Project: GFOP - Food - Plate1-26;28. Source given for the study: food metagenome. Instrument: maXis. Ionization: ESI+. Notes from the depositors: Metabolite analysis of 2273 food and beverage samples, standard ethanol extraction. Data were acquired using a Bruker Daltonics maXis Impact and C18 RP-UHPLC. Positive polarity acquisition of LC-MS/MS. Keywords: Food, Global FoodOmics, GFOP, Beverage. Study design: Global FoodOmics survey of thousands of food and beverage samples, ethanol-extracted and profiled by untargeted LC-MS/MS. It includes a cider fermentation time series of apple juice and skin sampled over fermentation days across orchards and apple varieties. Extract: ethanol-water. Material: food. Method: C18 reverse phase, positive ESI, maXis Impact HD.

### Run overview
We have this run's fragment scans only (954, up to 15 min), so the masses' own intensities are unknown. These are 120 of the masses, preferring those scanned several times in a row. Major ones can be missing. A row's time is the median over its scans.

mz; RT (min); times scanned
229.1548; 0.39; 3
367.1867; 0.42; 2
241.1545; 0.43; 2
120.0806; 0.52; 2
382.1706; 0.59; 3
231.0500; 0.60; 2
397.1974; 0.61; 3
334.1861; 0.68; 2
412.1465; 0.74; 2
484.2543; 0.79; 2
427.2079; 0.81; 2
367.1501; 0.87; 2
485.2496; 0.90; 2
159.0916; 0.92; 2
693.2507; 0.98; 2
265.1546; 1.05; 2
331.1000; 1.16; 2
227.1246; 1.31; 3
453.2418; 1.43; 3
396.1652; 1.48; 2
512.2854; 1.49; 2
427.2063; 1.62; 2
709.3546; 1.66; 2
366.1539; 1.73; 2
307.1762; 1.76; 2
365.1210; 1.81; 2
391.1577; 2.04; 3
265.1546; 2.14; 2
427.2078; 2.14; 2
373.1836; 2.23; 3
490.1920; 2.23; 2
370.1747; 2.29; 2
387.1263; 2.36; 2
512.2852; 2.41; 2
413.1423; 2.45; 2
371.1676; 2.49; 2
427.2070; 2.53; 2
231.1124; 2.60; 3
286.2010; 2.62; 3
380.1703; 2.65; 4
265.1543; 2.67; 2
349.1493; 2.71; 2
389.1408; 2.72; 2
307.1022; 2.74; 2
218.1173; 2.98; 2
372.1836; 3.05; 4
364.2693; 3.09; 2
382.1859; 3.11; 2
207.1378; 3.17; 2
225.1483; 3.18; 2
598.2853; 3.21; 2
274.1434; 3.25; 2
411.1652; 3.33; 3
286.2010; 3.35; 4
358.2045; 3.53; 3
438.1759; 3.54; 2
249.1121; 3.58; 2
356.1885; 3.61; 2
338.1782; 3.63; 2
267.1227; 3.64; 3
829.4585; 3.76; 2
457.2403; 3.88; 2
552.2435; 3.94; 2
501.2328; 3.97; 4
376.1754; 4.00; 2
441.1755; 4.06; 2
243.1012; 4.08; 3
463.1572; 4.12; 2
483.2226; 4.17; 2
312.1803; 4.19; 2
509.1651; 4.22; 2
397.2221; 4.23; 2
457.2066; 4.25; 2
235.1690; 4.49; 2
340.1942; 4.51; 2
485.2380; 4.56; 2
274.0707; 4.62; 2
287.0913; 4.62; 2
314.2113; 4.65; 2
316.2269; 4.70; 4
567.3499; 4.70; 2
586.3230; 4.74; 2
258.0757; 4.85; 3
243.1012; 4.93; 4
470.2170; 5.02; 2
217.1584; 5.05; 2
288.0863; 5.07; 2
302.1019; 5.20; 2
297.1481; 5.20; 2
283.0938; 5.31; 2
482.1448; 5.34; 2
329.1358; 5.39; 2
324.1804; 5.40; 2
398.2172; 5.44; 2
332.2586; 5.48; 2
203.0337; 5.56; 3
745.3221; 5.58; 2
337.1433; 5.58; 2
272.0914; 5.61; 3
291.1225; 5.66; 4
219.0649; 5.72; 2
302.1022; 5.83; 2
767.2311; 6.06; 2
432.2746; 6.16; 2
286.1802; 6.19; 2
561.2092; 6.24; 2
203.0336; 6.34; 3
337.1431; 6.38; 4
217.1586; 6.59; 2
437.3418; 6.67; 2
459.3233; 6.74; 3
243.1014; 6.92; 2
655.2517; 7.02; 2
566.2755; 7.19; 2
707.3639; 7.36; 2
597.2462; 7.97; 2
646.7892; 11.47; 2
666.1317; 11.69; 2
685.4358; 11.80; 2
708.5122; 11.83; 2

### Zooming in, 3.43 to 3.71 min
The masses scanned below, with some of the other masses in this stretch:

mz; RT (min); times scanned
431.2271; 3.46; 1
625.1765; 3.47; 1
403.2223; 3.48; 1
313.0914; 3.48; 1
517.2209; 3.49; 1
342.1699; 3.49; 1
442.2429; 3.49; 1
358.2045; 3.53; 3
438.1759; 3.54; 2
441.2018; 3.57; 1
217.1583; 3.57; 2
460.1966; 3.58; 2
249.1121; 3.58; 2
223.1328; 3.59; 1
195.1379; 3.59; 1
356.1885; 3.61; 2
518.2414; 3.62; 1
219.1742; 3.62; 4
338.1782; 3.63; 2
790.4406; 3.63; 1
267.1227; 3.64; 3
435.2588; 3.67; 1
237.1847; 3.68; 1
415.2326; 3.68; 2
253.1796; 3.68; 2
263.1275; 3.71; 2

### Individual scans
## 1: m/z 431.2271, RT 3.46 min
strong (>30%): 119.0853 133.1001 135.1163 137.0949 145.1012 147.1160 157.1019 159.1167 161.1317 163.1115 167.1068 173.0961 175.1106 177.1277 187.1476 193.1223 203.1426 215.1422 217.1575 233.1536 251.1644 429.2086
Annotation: C21H35O9+; most likely C21H34O9 as [M+H]+. No structure assigned. (p = 0.94). Class: Prenol lipids.
Peak formulas, by exact mass:
119.0853 C9H11+
133.1001 C10H13+
135.1163 C10H15+
145.1012 C11H13+
147.1160 C11H15+
157.1019 C12H13+
159.1167 C12H15+
161.1317 C12H17+
163.1115 C11H15O+
167.1068 C10H15O2+
173.0961 C12H13O+
175.1106 C12H15O+
177.1277 C12H17O+
187.1476 C14H19+
193.1223 C12H17O2+
203.1426 C14H19O+
215.1422 C15H19O+
217.1575 C15H21O+
233.1536 C15H21O2+
251.1644 C15H23O3+

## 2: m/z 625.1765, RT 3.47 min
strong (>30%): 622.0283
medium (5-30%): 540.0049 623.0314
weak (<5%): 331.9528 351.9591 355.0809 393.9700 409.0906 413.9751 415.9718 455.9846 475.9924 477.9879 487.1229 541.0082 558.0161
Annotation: The ion is C28H33O16+. Some main peaks are unassigned, so the spectrum may be mixed.

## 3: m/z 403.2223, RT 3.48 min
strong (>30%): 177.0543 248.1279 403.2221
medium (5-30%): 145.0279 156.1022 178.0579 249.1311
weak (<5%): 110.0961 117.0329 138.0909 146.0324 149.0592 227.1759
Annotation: Best ion formula, uncertain: C22H31N2O5+. (p = 0.51).
Peak formulas, by exact mass:
145.0279 C9H5O2+
156.1022 C8H14NO2+
177.0543 C10H9O3+
248.1279 C14H18NO3+
403.2221 precursor

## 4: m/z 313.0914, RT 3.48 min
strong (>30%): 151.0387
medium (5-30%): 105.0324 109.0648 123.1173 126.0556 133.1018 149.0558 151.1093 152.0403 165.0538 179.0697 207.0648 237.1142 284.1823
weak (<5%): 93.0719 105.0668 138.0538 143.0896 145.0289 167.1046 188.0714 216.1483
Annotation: The ion is C14H17O8+. (p = 0.95).
Peak formulas, by exact mass:
105.0324 C7H5O+
109.0648 C7H9O+
133.1018 C10H13+
145.0289 C9H5O2+
151.0387 C8H7O3+
165.0538 C9H9O3+
179.0697 C10H11O3+
207.0648 C11H11O4+

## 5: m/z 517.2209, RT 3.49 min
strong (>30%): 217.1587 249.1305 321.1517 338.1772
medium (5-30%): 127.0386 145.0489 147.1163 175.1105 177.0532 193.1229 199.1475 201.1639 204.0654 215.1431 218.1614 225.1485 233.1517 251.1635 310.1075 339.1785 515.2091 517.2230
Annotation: Small ions: 147.1163 C11H15+, 127.0386 C6H7O3+. Formula: undetermined. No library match.

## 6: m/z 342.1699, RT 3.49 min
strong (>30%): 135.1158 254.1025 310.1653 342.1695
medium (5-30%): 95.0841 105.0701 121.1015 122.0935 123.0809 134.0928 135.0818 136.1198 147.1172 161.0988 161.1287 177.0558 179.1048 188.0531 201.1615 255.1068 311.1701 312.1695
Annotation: The ion is C20H24NO4+.

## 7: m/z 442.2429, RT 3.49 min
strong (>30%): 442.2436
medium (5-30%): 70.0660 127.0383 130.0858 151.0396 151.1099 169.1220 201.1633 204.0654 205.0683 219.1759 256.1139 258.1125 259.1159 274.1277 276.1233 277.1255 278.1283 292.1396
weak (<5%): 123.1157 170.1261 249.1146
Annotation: Small ions: 169.1220 C10H17O2+, 130.0858 C6H12NO2+. Formula: undetermined. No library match.

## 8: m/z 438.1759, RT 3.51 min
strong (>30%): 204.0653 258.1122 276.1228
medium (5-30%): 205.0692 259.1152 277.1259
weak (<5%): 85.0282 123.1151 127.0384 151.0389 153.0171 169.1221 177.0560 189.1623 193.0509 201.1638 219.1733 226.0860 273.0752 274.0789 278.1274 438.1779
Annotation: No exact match. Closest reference: Columbianetin glucopyranoside, CC(C)(OC1OC(CO)C(O)C(O)C1O)C1Cc2c(ccc3ccc(=O)oc23)O1 ([M+H]+ 409.1493), shifted by +29.0265 (+CH3N). Formula C21H27NO9, [M+H]+. The scaffold is a hypothesis.
Peak formulas, by exact mass:
85.0282 C4H5O2+
204.0653 C11H10NO3+
258.1122 C15H16NO3+
276.1228 C15H18NO4+
438.1779 precursor

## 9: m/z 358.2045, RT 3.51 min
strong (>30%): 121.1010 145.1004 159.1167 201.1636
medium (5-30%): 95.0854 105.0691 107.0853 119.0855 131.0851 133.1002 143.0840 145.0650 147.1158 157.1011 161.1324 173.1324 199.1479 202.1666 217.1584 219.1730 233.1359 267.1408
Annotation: Best ion formula, uncertain: C18H32NO4S+. (p = 0.78).
Peak formulas, by exact mass:
95.0854 C7H11+
105.0691 C8H9+
107.0853 C8H11+
119.0855 C9H11+
121.1010 C9H13+
131.0851 C10H11+
133.1002 C10H13+
145.0650 C10H9O+
145.1004 C11H13+
147.1158 C11H15+
157.1011 C12H13+
159.1167 C12H15+
161.1324 C12H17+
173.1324 C13H17+
199.1479 C15H19+
201.1636 C15H21+
217.1584 C15H21O+
233.1359 C15H21S+
267.1408 C15H23O2S+ loss of C3H9NO2

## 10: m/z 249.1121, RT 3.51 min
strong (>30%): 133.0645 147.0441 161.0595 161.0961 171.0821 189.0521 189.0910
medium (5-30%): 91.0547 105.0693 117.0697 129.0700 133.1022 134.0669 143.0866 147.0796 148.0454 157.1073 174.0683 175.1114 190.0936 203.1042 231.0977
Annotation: The ion is C14H17O4+. (p = 1.00).
Structure candidates, most likely first:
3-(7-hydroxy-2,2-dimethylchromen-6-yl)propanoic acid, CC1(C)C=Cc2cc(CCC(=O)O)c(O)cc2O1 as [M+H]+: 11%
CC(C)(O)C1Cc2c(ccc(CCC(=O)O)c2O)O1 as [M+H-H2O]+: 3%
none of these: 86%
Peak formulas, by exact mass:
91.0547 C7H7+
105.0693 C8H9+
117.0697 C9H9+
129.0700 C10H9+
133.0645 C9H9O+
147.0441 C9H7O2+
147.0796 C10H11O+
161.0595 C10H9O2+ loss of C4H8O2
161.0961 C11H13O+ loss of C3H4O3
175.1114 C12H15O+ loss of C2H2O3
189.0910 C12H13O2+ loss of C2H4O2

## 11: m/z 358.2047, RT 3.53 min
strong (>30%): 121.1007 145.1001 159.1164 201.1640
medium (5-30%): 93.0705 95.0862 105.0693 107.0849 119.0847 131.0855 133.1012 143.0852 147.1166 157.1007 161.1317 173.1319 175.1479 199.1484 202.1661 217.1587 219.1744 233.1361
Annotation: Best ion formula, uncertain: C18H32NO4S+. (p = 0.78).
Peak formulas, by exact mass:
93.0705 C7H9+
95.0862 C7H11+
105.0693 C8H9+
107.0849 C8H11+
119.0847 C9H11+
121.1007 C9H13+
131.0855 C10H11+
133.1012 C10H13+
143.0852 C11H11+
145.1001 C11H13+
147.1166 C11H15+
157.1007 C12H13+
159.1164 C12H15+
161.1317 C12H17+
173.1319 C13H17+
175.1479 C13H19+
199.1484 C15H19+
201.1640 C15H21+
217.1587 C15H21O+
219.1744 C15H23O+
233.1361 C15H21S+

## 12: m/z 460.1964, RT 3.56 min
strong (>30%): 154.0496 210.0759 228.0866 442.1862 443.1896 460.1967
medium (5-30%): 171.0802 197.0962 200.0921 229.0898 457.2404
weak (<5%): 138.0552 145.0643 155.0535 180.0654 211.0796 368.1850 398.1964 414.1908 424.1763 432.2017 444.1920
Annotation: Best ion formula, uncertain: C24H30NO8+. (p = 0.69).
Peak formulas, by exact mass:
154.0496 C7H8NO3+
171.0802 C12H11O+
180.0654 C9H10NO3+
197.0962 C14H13O+
200.0921 C9H14NO4+
210.0759 C10H12NO4+
228.0866 C10H14NO5+
398.1964 C23H28NO5+ loss of CH2O3
424.1763 C24H26NO6+ loss of 2 H2O
442.1862 C24H28NO7+ loss of H2O
460.1967 precursor

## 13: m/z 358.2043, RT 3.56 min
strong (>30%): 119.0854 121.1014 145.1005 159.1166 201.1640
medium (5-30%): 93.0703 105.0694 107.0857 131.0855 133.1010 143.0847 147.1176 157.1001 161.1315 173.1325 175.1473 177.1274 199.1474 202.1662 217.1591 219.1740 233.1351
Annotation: Best ion formula, uncertain: C18H32NO4S+. (p = 0.78).
Peak formulas, by exact mass:
93.0703 C7H9+
105.0694 C8H9+
107.0857 C8H11+
119.0854 C9H11+
121.1014 C9H13+
131.0855 C10H11+
133.1010 C10H13+
143.0847 C11H11+
145.1005 C11H13+
147.1176 C11H15+
157.1001 C12H13+
159.1166 C12H15+
161.1315 C12H17+
173.1325 C13H17+
175.1473 C13H19+
177.1274 C12H17O+
199.1474 C15H19+
201.1640 C15H21+
217.1591 C15H21O+
219.1740 C15H23O+
233.1351 C15H21S+

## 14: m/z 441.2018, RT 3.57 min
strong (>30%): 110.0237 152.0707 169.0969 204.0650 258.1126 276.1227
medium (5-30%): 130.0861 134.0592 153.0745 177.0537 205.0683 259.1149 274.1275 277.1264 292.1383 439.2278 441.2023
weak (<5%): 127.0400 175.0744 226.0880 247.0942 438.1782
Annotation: Best ion formula, uncertain: C24H29N2O6+. (p = 0.53).
Peak formulas, by exact mass:
110.0237 C5H4NO2+
130.0861 C6H12NO2+
134.0592 C8H8NO+
152.0707 C8H10NO2+
169.0969 C8H13N2O2+
177.0537 C10H9O3+
204.0650 C11H10NO3+
258.1126 C15H16NO3+
274.1275 C12H20NO6+
276.1227 C15H18NO4+
441.2023 precursor

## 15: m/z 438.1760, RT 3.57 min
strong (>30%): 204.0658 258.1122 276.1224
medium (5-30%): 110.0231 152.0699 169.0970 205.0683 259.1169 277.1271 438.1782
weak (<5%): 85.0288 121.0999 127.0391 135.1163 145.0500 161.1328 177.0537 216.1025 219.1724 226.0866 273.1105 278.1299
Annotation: C21H28NO9+; most likely C21H27NO9 as [M+H]+. No structure assigned. (p = 0.92). Class: Quinolines and derivatives.
Peak formulas, by exact mass:
110.0231 C5H4NO2+
127.0391 C6H7O3+
152.0699 C8H10NO2+
204.0658 C11H10NO3+
258.1122 C15H16NO3+
276.1224 C15H18NO4+
438.1782 precursor

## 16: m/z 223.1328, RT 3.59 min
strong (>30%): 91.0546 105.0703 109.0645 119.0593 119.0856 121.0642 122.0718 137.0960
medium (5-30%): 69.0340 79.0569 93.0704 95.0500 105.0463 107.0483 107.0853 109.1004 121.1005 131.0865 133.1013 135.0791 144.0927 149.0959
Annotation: C13H19O3+; most likely C13H18O3 as [M+H]+. No structure assigned. (p = 0.91).
Peak formulas, by exact mass:
69.0340 C4H5O+
91.0546 C7H7+
93.0704 C7H9+
105.0703 C8H9+
107.0483 C7H7O+
107.0853 C8H11+
109.0645 C7H9O+
109.1004 C8H13+
119.0856 C9H11+
121.0642 C8H9O+
121.1005 C9H13+
122.0718 C8H10O+•
133.1013 C10H13+ loss of C3H6O3
137.0960 C9H13O+ loss of C4H6O2
144.0927 C11H12+•
149.0959 C10H13O+ loss of C3H6O2

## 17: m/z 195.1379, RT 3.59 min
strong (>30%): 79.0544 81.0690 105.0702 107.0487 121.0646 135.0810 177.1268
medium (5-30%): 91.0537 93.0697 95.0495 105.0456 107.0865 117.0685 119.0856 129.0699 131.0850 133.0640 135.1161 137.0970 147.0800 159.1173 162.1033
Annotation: C12H19O2+; most likely C12H18O2 as [M+H]+. No structure assigned. (p = 0.99). Class: Organooxygen compounds.
Peak formulas, by exact mass:
79.0544 C6H7+
81.0690 C6H9+
91.0537 C7H7+
93.0697 C7H9+
95.0495 C6H7O+
105.0702 C8H9+ loss of C4H10O2
107.0487 C7H7O+ loss of C5H12O
119.0856 C9H11+ loss of C3H8O2
121.0646 C8H9O+ loss of C4H10O
129.0699 C10H9+
131.0850 C10H11+
133.0640 C9H9O+
135.0810 C9H11O+ loss of C3H8O
135.1161 C10H15+ loss of C2H4O2
147.0800 C10H11O+
159.1173 C12H15+ loss of 2 H2O
162.1033 C11H14O+•
177.1268 C12H17O+ loss of H2O

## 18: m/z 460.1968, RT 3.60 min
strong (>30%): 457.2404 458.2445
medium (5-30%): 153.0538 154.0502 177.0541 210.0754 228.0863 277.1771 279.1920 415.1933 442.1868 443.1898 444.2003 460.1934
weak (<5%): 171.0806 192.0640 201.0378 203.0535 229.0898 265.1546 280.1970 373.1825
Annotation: Mass differences fit H2O to 442.1868. Small ions: 154.0502 C7H8NO3+. Formula: undetermined. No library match.

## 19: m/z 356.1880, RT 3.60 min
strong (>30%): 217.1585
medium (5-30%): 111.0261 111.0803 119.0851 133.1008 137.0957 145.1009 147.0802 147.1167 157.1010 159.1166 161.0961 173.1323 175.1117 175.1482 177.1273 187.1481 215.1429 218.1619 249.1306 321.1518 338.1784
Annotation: The ion is C18H30NO4S+. (p = 0.93).
Peak formulas, by exact mass:
111.0261 C6H7S+
111.0803 C7H11O+
119.0851 C9H11+
133.1008 C10H13+
137.0957 C9H13O+
145.1009 C11H13+
147.0802 C10H11O+
147.1167 C11H15+
157.1010 C12H13+
159.1166 C12H15+
161.0961 C11H13O+
173.1323 C13H17+
175.1117 C12H15O+
175.1482 C13H19+
177.1273 C12H17O+
187.1481 C14H19+
215.1429 C15H19O+
217.1585 C15H21O+
249.1306 C15H21OS+
321.1518 C18H25O3S+ loss of H2O + NH3
338.1784 C18H28NO3S+ loss of H2O

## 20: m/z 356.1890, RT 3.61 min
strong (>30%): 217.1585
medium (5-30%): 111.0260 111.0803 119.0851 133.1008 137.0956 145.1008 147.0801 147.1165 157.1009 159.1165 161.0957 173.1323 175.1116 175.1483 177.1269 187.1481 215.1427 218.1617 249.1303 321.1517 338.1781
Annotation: The ion is C18H30NO4S+. (p = 0.93).
Peak formulas, by exact mass:
111.0260 C6H7S+
111.0803 C7H11O+
119.0851 C9H11+
133.1008 C10H13+
137.0956 C9H13O+
145.1008 C11H13+
147.0801 C10H11O+
147.1165 C11H15+
157.1009 C12H13+
159.1165 C12H15+
161.0957 C11H13O+
173.1323 C13H17+
175.1116 C12H15O+
175.1483 C13H19+
177.1269 C12H17O+
187.1481 C14H19+
215.1427 C15H19O+
217.1585 C15H21O+
249.1303 C15H21OS+
321.1517 C18H25O3S+ loss of H2O + NH3
338.1781 C18H28NO3S+ loss of H2O

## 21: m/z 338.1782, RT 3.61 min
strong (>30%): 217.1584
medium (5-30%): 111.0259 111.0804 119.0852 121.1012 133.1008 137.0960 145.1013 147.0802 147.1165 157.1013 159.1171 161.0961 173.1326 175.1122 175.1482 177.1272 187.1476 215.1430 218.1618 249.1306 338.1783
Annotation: The ion is C18H28NO3S+. (p = 0.98).
Peak formulas, by exact mass:
111.0259 C6H7S+
111.0804 C7H11O+
119.0852 C9H11+
121.1012 C9H13+
133.1008 C10H13+
137.0960 C9H13O+
145.1013 C11H13+
147.0802 C10H11O+
147.1165 C11H15+
157.1013 C12H13+
159.1171 C12H15+
161.0961 C11H13O+
173.1326 C13H17+
175.1122 C12H15O+
175.1482 C13H19+
177.1272 C12H17O+
187.1476 C14H19+
215.1430 C15H19O+
217.1584 C15H21O+
249.1306 C15H21OS+ loss of C3H7NO2
338.1783 precursor

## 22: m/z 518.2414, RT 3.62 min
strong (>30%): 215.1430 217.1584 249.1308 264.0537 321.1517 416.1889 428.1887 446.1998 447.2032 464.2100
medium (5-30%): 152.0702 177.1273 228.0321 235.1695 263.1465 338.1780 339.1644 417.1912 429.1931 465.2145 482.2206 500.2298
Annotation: Mass differences fit H2O to 500.2298, 2 H2O to 482.2206, 3 H2O to 464.2100, C6H12O6 to 338.1780. Candidate ion formulas, none certain: C24H40NO9S+, score 0.58. Under C24H40NO9S+: fragment formulas: 500.2298 C24H38NO8S+, 482.2206 C24H36NO7S+, 464.2100 C24H34NO6S+, 446.1998 C24H32NO5S+, 428.1887 C24H30NO4S+, 416.1889 C23H30NO4S+, 339.1644 C14H27O9+, 338.1780 C18H28NO3S+, 321.1517 C18H25O3S+, 264.0537 C9H14NO6S+, 263.1465 C16H23OS+, 249.1308 C15H21OS+, 235.1695 C15H23O2+, 228.0321 C9H10NO4S+, 217.1584 C15H21O+, 215.1430 C15H19O+, 177.1273 C12H17O+, 152.0702 C8H10NO2+. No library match.

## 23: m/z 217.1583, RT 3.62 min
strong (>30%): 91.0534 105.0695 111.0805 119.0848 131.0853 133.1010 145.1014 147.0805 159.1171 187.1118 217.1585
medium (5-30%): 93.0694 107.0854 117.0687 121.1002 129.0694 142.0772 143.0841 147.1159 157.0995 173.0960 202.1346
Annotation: The ion is C15H21O+. (p = 1.00).
Peak formulas, by exact mass:
91.0534 C7H7+
93.0694 C7H9+
105.0695 C8H9+
107.0854 C8H11+
111.0805 C7H11O+
119.0848 C9H11+ loss of C6H10O
121.1002 C9H13+ loss of C6H8O
129.0694 C10H9+ loss of C5H12O
131.0853 C10H11+ loss of C5H10O
133.1010 C10H13+ loss of C5H8O
142.0772 C11H10+•
145.1014 C11H13+ loss of C4H8O
147.0805 C10H11O+ loss of C5H10
147.1159 C11H15+ loss of C4H6O
159.1171 C12H15+ loss of C3H6O
173.0960 C12H13O+ loss of C3H8
187.1118 C13H15O+ loss of C2H6
202.1346 C14H18O+•
217.1585 precursor

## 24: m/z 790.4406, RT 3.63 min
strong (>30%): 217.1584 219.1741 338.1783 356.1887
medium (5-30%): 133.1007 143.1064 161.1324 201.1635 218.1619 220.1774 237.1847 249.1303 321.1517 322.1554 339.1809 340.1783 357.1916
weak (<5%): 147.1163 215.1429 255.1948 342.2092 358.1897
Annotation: Small ions: 161.1324 C12H17+, 143.1064 C8H15O2+, 133.1007 C10H13+. Formula: undetermined. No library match.

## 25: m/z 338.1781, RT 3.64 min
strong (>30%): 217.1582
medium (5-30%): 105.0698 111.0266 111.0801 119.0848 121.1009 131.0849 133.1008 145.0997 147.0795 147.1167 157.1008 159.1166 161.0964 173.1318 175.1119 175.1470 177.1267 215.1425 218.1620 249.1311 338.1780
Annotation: The ion is C18H28NO3S+. (p = 0.98).
Peak formulas, by exact mass:
105.0698 C8H9+
111.0266 C6H7S+
111.0801 C7H11O+
119.0848 C9H11+
121.1009 C9H13+
131.0849 C10H11+
133.1008 C10H13+
147.0795 C10H11O+
147.1167 C11H15+
157.1008 C12H13+
159.1166 C12H15+
161.0964 C11H13O+
173.1318 C13H17+
175.1119 C12H15O+
175.1470 C13H19+
177.1267 C12H17O+
215.1425 C15H19O+
217.1582 C15H21O+
249.1311 C15H21OS+ loss of C3H7NO2
338.1780 precursor

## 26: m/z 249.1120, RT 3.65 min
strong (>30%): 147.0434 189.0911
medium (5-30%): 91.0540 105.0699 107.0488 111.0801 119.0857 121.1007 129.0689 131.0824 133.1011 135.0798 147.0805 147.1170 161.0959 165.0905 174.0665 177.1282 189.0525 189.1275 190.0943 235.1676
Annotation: C14H17O4+; most likely C14H16O4 as [M+H]+. No structure assigned. (p = 0.82).
Structure candidates for C14H16O4 [M+H]+, most likely first:
CC(C)(O)C1Cc2c(ccc3c2OC(=O)CC3)O1: 18%
7-Hydroxy-6-(methoxyacetyl)-2,2-dimethyl-2H-1-benzopyran, COCC(=O)c1cc2c(cc1O)OC(C)(C)C=C2: 11%
CC(=O)OC1C=CC(=O)C2=CC(=O)CC(C)C21C: 4%
none of these: 67%
Peak formulas, by exact mass:
91.0540 C7H7+
105.0699 C8H9+
107.0488 C7H7O+
111.0801 C7H11O+
119.0857 C9H11+
121.1007 C9H13+
129.0689 C10H9+
133.1011 C10H13+
135.0798 C9H11O+
147.0434 C9H7O2+
147.0805 C10H11O+
147.1170 C11H15+
161.0959 C11H13O+ loss of C3H4O3
165.0905 C10H13O2+ loss of C4H4O2
189.0911 C12H13O2+ loss of C2H4O2

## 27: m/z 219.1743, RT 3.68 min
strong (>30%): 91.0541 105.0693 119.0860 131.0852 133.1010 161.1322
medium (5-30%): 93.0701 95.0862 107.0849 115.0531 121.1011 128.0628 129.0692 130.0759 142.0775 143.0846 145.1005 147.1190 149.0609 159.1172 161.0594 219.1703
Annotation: The ion is C15H23O+. (p = 1.00).
Peak formulas, by exact mass:
91.0541 C7H7+
93.0701 C7H9+
95.0862 C7H11+
105.0693 C8H9+
107.0849 C8H11+
115.0531 C9H7+
119.0860 C9H11+
121.1011 C9H13+ loss of C6H10O
131.0852 C10H11+ loss of C5H12O
133.1010 C10H13+ loss of C5H10O
145.1005 C11H13+ loss of C4H10O
159.1172 C12H15+ loss of C3H8O
161.1322 C12H17+ loss of C3H6O

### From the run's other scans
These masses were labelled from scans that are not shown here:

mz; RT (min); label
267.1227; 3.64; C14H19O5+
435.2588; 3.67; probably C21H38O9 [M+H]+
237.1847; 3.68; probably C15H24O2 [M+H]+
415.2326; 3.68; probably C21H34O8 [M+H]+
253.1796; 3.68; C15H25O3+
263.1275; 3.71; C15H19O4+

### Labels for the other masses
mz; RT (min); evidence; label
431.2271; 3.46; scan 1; probably C21H34O9 [M+H]+
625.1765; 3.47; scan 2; probably C28H33O16+ (the spectrum may be mixed)
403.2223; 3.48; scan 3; tentatively C22H31N2O5+
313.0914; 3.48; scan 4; C14H17O8+
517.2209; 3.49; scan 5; not assigned
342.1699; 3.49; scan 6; probably C20H24NO4+
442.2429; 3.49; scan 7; not assigned
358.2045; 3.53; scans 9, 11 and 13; tentatively C18H32NO4S+
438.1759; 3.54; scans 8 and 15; probably C21H27NO9 [M+H]+
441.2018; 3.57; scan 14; tentatively C24H29N2O6+
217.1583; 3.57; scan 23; C15H21O+
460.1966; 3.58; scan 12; tentatively C24H30NO8+
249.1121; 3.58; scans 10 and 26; probably C14H16O4 [M+H]+
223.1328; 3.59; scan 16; probably C13H18O3 [M+H]+
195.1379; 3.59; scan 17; probably C12H18O2 [M+H]+
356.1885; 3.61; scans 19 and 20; C18H30NO4S+
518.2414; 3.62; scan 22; not assigned
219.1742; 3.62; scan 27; C15H23O+
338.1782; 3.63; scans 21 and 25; C18H28NO3S+
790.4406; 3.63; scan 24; not assigned